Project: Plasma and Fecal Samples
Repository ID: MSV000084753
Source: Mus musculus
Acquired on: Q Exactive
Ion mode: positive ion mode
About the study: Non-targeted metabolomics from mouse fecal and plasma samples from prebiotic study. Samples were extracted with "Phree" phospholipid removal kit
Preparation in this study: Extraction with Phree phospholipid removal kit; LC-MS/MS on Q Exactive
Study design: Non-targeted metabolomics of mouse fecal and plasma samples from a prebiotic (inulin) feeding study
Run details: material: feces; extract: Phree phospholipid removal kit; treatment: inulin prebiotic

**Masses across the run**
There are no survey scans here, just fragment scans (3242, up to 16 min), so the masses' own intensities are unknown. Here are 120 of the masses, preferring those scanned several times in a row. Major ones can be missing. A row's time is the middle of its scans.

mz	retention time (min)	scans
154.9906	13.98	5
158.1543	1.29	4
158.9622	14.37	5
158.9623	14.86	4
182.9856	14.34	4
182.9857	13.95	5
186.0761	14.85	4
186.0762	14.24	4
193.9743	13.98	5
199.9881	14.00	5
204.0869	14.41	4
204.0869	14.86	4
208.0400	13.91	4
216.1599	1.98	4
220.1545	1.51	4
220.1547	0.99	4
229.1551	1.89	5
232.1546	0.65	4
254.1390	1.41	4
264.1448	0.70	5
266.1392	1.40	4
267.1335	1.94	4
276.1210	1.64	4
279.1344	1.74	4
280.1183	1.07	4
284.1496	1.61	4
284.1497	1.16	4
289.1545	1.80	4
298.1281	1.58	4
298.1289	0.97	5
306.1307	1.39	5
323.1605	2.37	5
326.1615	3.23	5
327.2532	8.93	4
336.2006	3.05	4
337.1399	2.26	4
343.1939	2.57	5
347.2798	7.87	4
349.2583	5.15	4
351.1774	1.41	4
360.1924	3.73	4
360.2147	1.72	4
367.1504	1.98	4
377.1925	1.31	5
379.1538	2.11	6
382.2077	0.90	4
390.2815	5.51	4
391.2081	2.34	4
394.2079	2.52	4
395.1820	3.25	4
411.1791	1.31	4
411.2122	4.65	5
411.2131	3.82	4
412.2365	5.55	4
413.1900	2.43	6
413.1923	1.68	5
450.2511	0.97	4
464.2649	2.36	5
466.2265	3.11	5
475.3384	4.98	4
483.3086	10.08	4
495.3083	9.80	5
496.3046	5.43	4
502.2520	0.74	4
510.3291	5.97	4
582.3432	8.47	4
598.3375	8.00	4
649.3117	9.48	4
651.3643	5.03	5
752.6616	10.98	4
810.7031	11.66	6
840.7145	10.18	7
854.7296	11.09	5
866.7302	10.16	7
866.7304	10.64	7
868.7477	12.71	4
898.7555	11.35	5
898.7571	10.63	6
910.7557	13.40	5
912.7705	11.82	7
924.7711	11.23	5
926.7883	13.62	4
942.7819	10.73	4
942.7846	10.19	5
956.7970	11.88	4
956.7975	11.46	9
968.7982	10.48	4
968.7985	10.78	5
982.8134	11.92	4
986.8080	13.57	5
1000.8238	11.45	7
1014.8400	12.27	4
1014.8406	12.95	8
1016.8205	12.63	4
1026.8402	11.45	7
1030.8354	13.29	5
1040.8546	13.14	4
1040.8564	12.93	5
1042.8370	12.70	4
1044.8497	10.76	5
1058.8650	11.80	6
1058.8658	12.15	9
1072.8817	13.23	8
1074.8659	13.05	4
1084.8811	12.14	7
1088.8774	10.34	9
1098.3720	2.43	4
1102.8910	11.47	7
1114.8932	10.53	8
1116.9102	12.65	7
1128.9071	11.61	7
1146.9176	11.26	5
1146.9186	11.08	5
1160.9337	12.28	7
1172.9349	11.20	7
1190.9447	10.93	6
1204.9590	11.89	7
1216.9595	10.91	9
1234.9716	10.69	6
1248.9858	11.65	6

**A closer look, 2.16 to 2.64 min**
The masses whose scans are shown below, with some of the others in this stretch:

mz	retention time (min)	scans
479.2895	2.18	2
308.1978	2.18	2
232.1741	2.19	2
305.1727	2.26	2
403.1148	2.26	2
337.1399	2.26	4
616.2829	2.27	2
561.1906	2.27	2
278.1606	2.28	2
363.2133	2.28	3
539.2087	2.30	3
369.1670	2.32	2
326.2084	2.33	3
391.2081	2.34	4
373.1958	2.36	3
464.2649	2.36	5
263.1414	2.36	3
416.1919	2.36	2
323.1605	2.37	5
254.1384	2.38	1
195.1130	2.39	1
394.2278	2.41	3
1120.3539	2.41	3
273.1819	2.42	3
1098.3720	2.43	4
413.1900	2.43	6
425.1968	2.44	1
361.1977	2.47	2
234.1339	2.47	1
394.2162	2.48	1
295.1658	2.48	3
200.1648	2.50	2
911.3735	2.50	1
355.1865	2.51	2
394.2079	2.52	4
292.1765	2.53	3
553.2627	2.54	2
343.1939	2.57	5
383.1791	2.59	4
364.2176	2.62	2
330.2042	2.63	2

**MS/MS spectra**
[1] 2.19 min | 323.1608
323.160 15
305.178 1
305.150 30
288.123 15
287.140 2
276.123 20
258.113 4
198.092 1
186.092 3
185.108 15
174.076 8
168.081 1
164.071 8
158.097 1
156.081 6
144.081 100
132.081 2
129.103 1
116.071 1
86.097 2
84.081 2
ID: Ion C16H23N2O5+, likely [M+H]+ of C16H22N2O5; structure open. Confidence 0.98.
Chance of each structure for C16H22N2O5 [M+H]+:
OCC1OC(O)C(NCCc2c[nH]c3ccccc23)C(O)C1O (in silico) 0.07
NCCc1cn(C2OC(CO)C(O)C(O)C2O)c2ccccc12 0.06
OCC1OC(NCCc2c[nH]c3ccccc23)C(O)C(O)C1O (in silico) 0.03
none of these 0.84
Peak assignments:
m/z 323.160 C16H23N2O5+ precursor
m/z 305.150 C16H21N2O4+ (loss of H2O)
m/z 288.123 C16H18NO4+ (loss of H2O + NH3)
m/z 276.123 C15H18NO4+ (loss of CH5NO)
m/z 258.113 C15H16NO3+
m/z 185.108 C12H13N2+
m/z 174.076 C7H12NO4+
m/z 164.071 C9H10NO2+
m/z 156.081 C11H10N+
m/z 144.081 C10H10N+

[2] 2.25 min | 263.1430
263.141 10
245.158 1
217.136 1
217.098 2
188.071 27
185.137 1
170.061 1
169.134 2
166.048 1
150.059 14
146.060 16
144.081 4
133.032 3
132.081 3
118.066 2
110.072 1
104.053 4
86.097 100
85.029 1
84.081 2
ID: Formula C11H22N2O3S, ion [M+H]+. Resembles H-Ile-Met-OH (CCC(C)C(N)C(=O)NC(CCSC)C(=O)O) but not peak for peak; possibly an isomer.
Peak assignments:
m/z 263.141 C11H23N2O3S+ precursor
m/z 169.134 C9H17N2O+ (loss of C2H6O2S)
m/z 150.059 C5H12NO2S+
m/z 133.032 C5H9O2S+
m/z 104.053 C4H10NS+
m/z 86.097 C5H12N+
m/z 84.081 C5H10N+

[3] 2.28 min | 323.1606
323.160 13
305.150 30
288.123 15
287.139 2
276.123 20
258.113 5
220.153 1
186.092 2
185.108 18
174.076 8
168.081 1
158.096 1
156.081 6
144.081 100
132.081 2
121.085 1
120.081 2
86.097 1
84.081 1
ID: Ion C16H23N2O5+, likely [M+H]+ of C16H22N2O5; structure open. Confidence 0.98.
Chance of each structure for C16H22N2O5 [M+H]+:
OCC1OC(O)C(NCCc2c[nH]c3ccccc23)C(O)C1O (in silico) 0.07
NCCc1cn(C2OC(CO)C(O)C(O)C2O)c2ccccc12 0.06
OCC1OC(NCCc2c[nH]c3ccccc23)C(O)C(O)C1O (in silico) 0.03
none of these 0.84
Peak assignments:
m/z 323.160 C16H23N2O5+ precursor
m/z 305.150 C16H21N2O4+ (loss of H2O)
m/z 288.123 C16H18NO4+ (loss of H2O + NH3)
m/z 276.123 C15H18NO4+ (loss of CH5NO)
m/z 258.113 C15H16NO3+
m/z 185.108 C12H13N2+
m/z 174.076 C7H12NO4+
m/z 156.081 C11H10N+
m/z 144.081 C10H10N+

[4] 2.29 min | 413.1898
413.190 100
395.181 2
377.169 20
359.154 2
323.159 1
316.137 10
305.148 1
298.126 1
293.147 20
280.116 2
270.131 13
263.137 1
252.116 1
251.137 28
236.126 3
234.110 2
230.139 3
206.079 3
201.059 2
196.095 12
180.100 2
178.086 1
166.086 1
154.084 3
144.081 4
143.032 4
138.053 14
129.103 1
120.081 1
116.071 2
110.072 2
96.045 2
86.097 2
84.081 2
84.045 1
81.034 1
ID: Ion C17H30N2NaO8+, likely [M+Na]+ of C17H30N2O8; structure open. Confidence 0.97.
Peak assignments:
m/z 413.190 C17H30N2NaO8+ precursor
m/z 395.181 C17H28N2NaO7+ (loss of H2O)
m/z 323.159 C14H24N2NaO5+ (loss of C3H6O3)
m/z 316.137 C12H23NNaO7+ (loss of C5H7NO)
m/z 305.148 C14H22N2NaO4+
m/z 293.147 C13H22N2NaO4+
m/z 280.116 C12H19NNaO5+
m/z 270.131 C11H21NNaO5+
m/z 263.137 C12H20N2NaO3+
m/z 251.137 C11H20N2NaO3+
m/z 236.126 C11H19NNaO3+
m/z 234.110 C11H17NNaO3+
m/z 230.139 C11H20NO4+
m/z 206.079 C9H13NNaO3+
m/z 196.095 C8H15NNaO3+
m/z 180.100 C8H15NNaO2+
m/z 154.084 C6H13NNaO2+
m/z 144.081 C10H10N+
m/z 143.032 C4H8NaO4+
m/z 138.053 C5H9NNaO2+
m/z 120.081 C8H10N+
m/z 116.071 C5H10NO2+
m/z 96.045 C5H6NO+
m/z 86.097 C5H12N+
m/z 84.081 C5H10N+
m/z 81.034 C5H5O+

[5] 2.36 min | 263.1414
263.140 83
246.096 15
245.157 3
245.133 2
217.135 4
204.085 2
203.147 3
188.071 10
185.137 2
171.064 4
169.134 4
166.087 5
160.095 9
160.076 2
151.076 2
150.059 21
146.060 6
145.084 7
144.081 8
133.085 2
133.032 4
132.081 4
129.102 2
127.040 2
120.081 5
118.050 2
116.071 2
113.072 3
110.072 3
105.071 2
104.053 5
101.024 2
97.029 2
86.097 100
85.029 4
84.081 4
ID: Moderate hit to H-Ile-Met-OH, CC(CC)C(N)C(=O)NC(CCSC)C(=O)O; C11H22N2O3S as [M+H]+. The formula is firmer than the structure. Alternative with the same formula: Leu-met (CSCCC(NC(=O)C(N)CC(C)C)C(=O)O).
Peak assignments:
m/z 169.134 C9H17N2O+ (loss of C2H6O2S)
m/z 150.059 C5H12NO2S+
m/z 133.032 C5H9O2S+
m/z 120.081 C8H10N+
m/z 116.071 C5H10NO2+
m/z 104.053 C4H10NS+
m/z 86.097 C5H12N+
m/z 84.081 C5H10N+

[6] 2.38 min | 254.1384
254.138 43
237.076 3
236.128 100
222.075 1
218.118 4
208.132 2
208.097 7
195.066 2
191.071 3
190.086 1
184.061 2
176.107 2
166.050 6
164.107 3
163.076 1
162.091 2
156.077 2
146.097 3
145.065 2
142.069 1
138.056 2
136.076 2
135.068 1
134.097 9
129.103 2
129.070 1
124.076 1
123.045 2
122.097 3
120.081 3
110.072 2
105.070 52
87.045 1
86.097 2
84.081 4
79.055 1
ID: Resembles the [M+H]+ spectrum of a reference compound (OCC(O)C(O)C(O)CNCCc1ccccc1, m/z 256.1543); the precursor differs by -H2. Ion C13H20NO4+, neutral C13H19NO4. Suggests two fewer hydrogens (one more ring or double bond). Treat the relationship as a lead only.
Peak assignments:
m/z 254.138 C13H20NO4+ precursor
m/z 236.128 C13H18NO3+ (loss of H2O)
m/z 218.118 C13H16NO2+ (loss of 2 H2O)
m/z 164.107 C10H14NO+ (loss of C3H6O3)
m/z 162.091 C10H12NO+ (loss of C3H8O3)
m/z 146.097 C10H12N+
m/z 134.097 C9H12N+
m/z 122.097 C8H12N+
m/z 120.081 C8H10N+
m/z 105.070 C8H9+

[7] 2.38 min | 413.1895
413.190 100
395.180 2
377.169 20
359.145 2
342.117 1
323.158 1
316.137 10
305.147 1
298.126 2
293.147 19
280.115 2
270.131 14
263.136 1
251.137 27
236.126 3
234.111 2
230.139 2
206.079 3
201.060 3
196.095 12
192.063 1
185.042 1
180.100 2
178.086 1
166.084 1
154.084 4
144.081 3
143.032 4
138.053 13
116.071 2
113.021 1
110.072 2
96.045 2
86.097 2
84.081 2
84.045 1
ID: Ion C17H30N2NaO8+, likely [M+Na]+ of C17H30N2O8; structure open. Confidence 0.98.
Peak assignments:
m/z 413.190 C17H30N2NaO8+ precursor
m/z 395.180 C17H28N2NaO7+ (loss of H2O)
m/z 323.158 C14H24N2NaO5+ (loss of C3H6O3)
m/z 316.137 C12H23NNaO7+ (loss of C5H7NO)
m/z 305.147 C14H22N2NaO4+
m/z 298.126 C12H21NNaO6+
m/z 293.147 C13H22N2NaO4+
m/z 280.115 C12H19NNaO5+
m/z 270.131 C11H21NNaO5+
m/z 263.136 C12H20N2NaO3+
m/z 251.137 C11H20N2NaO3+
m/z 236.126 C11H19NNaO3+
m/z 234.111 C11H17NNaO3+
m/z 230.139 C11H20NO4+
m/z 206.079 C9H13NNaO3+
m/z 196.095 C8H15NNaO3+
m/z 185.042 C6H10NaO5+
m/z 180.100 C8H15NNaO2+
m/z 154.084 C6H13NNaO2+
m/z 144.081 C10H10N+
m/z 143.032 C4H8NaO4+
m/z 138.053 C5H9NNaO2+
m/z 116.071 C5H10NO2+
m/z 113.021 C3H6NaO3+
m/z 96.045 C5H6NO+
m/z 86.097 C5H12N+
m/z 84.081 C5H10N+

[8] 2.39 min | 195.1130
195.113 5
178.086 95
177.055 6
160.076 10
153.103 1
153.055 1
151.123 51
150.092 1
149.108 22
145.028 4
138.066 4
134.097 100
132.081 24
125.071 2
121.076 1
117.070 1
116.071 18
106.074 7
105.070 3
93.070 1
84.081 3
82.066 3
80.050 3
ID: Ion formula C10H15N2O2+; adduct and structure open. Confidence 1.00.
Peak assignments:
m/z 195.113 C10H15N2O2+ precursor
m/z 178.086 C10H12NO2+ (loss of NH3)
m/z 160.076 C10H10NO+ (loss of H2O + NH3)
m/z 151.123 C9H15N2+ (loss of CO2)
m/z 149.108 C9H13N2+ (loss of CH2O2)
m/z 134.097 C9H12N+ (loss of CH3NO2)
m/z 132.081 C9H10N+ (loss of CH5NO2)
m/z 116.071 C5H10NO2+ (loss of C5H5N)

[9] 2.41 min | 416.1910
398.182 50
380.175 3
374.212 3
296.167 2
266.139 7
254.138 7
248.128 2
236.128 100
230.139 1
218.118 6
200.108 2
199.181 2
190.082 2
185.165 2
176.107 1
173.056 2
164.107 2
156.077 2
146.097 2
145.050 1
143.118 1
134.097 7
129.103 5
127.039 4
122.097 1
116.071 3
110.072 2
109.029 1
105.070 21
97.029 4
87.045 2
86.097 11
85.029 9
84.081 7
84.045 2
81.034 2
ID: Ion C19H30NO9+, likely [M+H]+ of C19H29NO9; structure open. Confidence 0.70.
Peak assignments:
m/z 398.182 C19H28NO8+ (loss of H2O)
m/z 266.139 C14H20NO4+
m/z 236.128 C13H18NO3+
m/z 218.118 C13H16NO2+
m/z 134.097 C9H12N+
m/z 105.070 C8H9+
m/z 86.097 C5H12N+
m/z 85.029 C4H5O2+
m/z 84.081 C5H10N+

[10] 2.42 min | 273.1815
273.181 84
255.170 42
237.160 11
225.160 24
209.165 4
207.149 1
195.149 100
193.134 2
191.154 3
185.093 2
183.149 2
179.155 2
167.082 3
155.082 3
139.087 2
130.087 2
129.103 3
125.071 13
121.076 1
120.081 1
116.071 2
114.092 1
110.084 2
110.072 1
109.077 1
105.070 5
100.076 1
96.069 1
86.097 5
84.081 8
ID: Ion C13H25N2O4+, likely [M+H]+ of C13H24N2O4; structure open. Confidence 0.72.
Peak assignments:
m/z 273.181 C13H25N2O4+ precursor
m/z 255.170 C13H23N2O3+ (loss of H2O)
m/z 237.160 C13H21N2O2+ (loss of 2 H2O)
m/z 225.160 C12H21N2O2+ (loss of CH4O2)
m/z 195.149 C11H19N2O+ (loss of C2H6O3)
m/z 125.071 C6H9N2O+
m/z 105.070 C8H9+
m/z 86.097 C5H12N+
m/z 84.081 C5H10N+

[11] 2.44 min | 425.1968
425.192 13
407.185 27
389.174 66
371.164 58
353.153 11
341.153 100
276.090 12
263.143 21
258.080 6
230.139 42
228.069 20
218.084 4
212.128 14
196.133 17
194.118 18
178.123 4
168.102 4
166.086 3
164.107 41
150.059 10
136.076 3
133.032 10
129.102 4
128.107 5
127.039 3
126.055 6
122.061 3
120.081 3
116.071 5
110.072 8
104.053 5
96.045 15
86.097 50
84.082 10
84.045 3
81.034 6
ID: Tentative composition C17H33N2O8S+. Confidence 0.57.
Peak assignments:
m/z 425.192 C17H33N2O8S+ precursor
m/z 407.185 C17H31N2O7S+ (loss of H2O)
m/z 389.174 C17H29N2O6S+ (loss of 2 H2O)
m/z 371.164 C17H27N2O5S+ (loss of 3 H2O)
m/z 353.153 C17H25N2O4S+
m/z 341.153 C16H25N2O4S+
m/z 276.090 C11H18NO5S+
m/z 263.143 C11H23N2O3S+
m/z 230.139 C11H20NO4+
m/z 228.069 C10H14NO3S+
m/z 212.128 C11H18NO3+
m/z 196.133 C11H18NO2+
m/z 194.118 C11H16NO2+
m/z 178.123 C11H16NO+
m/z 168.102 C9H14NO2+
m/z 164.107 C10H14NO+
m/z 150.059 C5H12NO2S+
m/z 133.032 C5H9O2S+
m/z 128.107 C7H14NO+
m/z 126.055 C6H8NO2+
m/z 116.071 C5H10NO2+
m/z 104.053 C4H10NS+
m/z 96.045 C5H6NO+
m/z 86.097 C5H12N+
m/z 84.082 C5H10N+
m/z 81.034 C5H5O+

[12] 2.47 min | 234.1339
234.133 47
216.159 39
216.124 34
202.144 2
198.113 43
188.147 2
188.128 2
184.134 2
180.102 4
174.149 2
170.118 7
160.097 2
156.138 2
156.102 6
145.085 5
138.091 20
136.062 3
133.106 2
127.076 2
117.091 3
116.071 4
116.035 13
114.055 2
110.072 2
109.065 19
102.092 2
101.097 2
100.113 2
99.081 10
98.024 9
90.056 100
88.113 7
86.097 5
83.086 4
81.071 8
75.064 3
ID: Ion C10H20NO5+, likely [M+H]+ of C10H19NO5; structure open. Confidence 0.99.
Chance of each structure for C10H19NO5 [M+H]+:
CC(O)C(C)(C)C(O)C(=O)NCCC(=O)O 0.35
none of these 0.65
Peak assignments:
m/z 234.133 C10H20NO5+ precursor
m/z 216.124 C10H18NO4+ (loss of H2O)
m/z 198.113 C10H16NO3+ (loss of 2 H2O)
m/z 170.118 C9H16NO2+ (loss of CH2O2 + H2O)
m/z 156.102 C8H14NO2+ (loss of C2H6O3)
m/z 138.091 C8H12NO+
m/z 116.071 C5H10NO2+
m/z 116.035 C4H6NO3+
m/z 109.065 C7H9O+
m/z 99.081 C6H11O+
m/z 98.024 C4H4NO2+
m/z 90.056 C3H8NO2+
m/z 88.113 C5H14N+
m/z 86.097 C5H12N+
m/z 83.086 C6H11+
m/z 81.071 C6H9+

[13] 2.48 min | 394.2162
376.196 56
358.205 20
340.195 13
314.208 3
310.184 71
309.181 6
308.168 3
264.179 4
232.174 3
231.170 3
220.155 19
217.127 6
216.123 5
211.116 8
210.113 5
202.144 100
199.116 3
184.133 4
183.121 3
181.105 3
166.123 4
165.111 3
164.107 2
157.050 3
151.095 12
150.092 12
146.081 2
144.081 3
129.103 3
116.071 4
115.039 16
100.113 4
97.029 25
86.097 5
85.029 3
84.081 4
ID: By mass alone: 150.092 C9H12NO+, 115.039 C5H7O3+, 97.029 C5H5O2+.

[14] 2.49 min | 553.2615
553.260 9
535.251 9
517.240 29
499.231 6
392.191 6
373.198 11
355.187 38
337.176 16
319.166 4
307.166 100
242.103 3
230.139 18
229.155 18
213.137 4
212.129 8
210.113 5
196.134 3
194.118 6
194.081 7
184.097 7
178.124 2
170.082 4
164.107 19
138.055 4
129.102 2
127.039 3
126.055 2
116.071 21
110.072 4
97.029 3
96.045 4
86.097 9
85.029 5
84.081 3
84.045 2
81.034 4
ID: Losses from the precursor: 2 H2O to 517.240, C6H12O6 to 373.198, C12H20O10 to 229.155. By mass alone: 164.107 C10H14NO+, 116.071 C5H10NO2+, 86.097 C5H12N+.

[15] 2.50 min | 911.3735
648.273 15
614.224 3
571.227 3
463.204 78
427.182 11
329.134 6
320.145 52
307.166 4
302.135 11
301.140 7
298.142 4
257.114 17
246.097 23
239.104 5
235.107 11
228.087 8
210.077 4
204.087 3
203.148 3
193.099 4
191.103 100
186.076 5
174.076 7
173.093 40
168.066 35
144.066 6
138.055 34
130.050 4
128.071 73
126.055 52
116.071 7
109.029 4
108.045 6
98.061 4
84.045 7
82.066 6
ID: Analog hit: (NAG)(NAM)-Aem | CC(=O)NC1C(OC2C(CO)OC(O)C(NC(C)=O)C2OC(C)C(=O)NC(C)C(=O)NC(CCC(=O)NC(CCCC(N)C(=O)O)C(=O)O)C(=O)O)OC(CO)C(O)C1O | [M+H]+ | delta +42.0106 | +C2H2O. Formula C36H58N6O21, [M+H]+. The scaffold is a hypothesis.
Peak assignments:
m/z 302.135 C12H20N3O6+
m/z 246.097 C10H16NO6+
m/z 235.107 C12H15N2O3+
m/z 228.087 C10H14NO5+
m/z 210.077 C10H12NO4+
m/z 204.087 C8H14NO5+
m/z 191.103 C7H15N2O4+
m/z 186.076 C8H12NO4+
m/z 174.076 C7H12NO4+
m/z 173.093 C7H13N2O3+
m/z 168.066 C8H10NO3+
m/z 144.066 C6H10NO3+
m/z 138.055 C7H8NO2+
m/z 128.071 C6H10NO2+
m/z 126.055 C6H8NO2+
m/z 116.071 C5H10NO2+

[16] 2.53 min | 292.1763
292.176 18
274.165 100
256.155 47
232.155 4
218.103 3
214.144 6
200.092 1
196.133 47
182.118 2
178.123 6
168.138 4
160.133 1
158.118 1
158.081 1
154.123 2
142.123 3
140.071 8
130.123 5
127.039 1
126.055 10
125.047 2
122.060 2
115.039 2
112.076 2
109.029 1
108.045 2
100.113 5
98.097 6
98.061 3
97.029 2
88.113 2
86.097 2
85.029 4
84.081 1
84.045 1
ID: Ion C13H26NO6+, likely [M+H]+ of C13H25NO6; structure open. Confidence 0.84.
Peak assignments:
m/z 292.176 C13H26NO6+ precursor
m/z 274.165 C13H24NO5+ (loss of H2O)
m/z 256.155 C13H22NO4+ (loss of 2 H2O)
m/z 214.144 C11H20NO3+ (loss of C2H6O3)
m/z 196.133 C11H18NO2+
m/z 178.123 C11H16NO+
m/z 168.138 C10H18NO+
m/z 140.071 C7H10NO2+
m/z 130.123 C7H16NO+
m/z 126.055 C6H8NO2+
m/z 100.113 C6H14N+
m/z 98.097 C6H12N+

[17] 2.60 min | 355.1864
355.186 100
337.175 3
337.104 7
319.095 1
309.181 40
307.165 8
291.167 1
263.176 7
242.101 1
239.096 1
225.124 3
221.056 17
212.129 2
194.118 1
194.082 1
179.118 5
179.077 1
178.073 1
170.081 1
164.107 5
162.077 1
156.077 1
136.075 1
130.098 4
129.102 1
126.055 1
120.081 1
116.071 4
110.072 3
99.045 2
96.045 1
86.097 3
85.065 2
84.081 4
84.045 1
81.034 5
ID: Tentative composition C17H27N2O6+. Confidence 0.90.
Peak assignments:
m/z 355.186 C17H27N2O6+ precursor
m/z 309.181 C16H25N2O4+ (loss of CH2O2)
m/z 307.165 C16H23N2O4+ (loss of CH4O2)
m/z 263.176 C15H23N2O2+ (loss of C2H4O4)
m/z 225.124 C11H17N2O3+
m/z 212.129 C11H18NO3+
m/z 179.118 C10H15N2O+
m/z 164.107 C10H14NO+
m/z 116.071 C5H10NO2+
m/z 99.045 C5H7O2+
m/z 86.097 C5H12N+
m/z 85.065 C5H9O+
m/z 84.081 C5H10N+
m/z 81.034 C5H5O+

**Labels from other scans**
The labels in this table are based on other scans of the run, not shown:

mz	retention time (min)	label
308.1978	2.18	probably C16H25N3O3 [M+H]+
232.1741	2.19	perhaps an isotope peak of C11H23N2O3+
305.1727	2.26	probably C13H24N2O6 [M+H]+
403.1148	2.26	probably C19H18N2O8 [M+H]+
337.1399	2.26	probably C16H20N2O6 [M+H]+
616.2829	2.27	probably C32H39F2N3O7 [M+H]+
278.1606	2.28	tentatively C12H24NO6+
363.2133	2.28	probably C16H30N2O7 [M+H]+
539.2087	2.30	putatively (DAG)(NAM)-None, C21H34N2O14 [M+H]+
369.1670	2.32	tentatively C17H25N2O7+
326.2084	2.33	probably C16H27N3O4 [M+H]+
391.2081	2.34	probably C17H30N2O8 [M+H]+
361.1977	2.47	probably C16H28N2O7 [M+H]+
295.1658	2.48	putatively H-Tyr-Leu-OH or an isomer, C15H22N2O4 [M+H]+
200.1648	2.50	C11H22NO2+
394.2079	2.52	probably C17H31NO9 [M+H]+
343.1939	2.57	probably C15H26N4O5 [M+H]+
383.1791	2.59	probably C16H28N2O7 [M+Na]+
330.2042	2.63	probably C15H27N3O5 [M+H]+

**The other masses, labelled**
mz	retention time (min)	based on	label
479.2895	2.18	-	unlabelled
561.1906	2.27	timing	probably [M+Na]+ of the molecule that gives 539.2087 (putatively (DAG)(NAM)-None)
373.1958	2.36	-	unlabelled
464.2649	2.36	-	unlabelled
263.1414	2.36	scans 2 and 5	tentatively H-Ile-Met-OH or an isomer, C11H22N2O3S [M+H]+
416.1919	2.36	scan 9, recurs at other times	probably C19H29NO9 [M+H]+ (perhaps background, or a peak's tail)
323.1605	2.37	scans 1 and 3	probably C16H22N2O5 [M+H]+
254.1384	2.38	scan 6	probably C13H19NO4 [M+H]+
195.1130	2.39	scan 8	C10H15N2O2+
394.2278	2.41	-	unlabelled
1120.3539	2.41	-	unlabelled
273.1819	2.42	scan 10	probably C13H24N2O4 [M+H]+
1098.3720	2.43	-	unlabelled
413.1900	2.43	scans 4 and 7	probably C17H30N2O8 [M+Na]+
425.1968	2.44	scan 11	tentatively C17H33N2O8S+
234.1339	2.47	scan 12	probably C10H19NO5 [M+H]+
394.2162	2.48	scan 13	unlabelled
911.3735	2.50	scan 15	probably C36H58N6O21 [M+H]+
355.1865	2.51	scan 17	tentatively C17H27N2O6+
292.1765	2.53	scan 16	probably C13H25NO6 [M+H]+
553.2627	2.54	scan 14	unlabelled
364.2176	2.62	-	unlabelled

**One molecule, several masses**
- At 2.30 min, 2 masses probably come from one molecule, putatively (DAG)(NAM)-None (C21H34N2O14): 539.2087 [M+H]+ and 561.1906 [M+Na]+.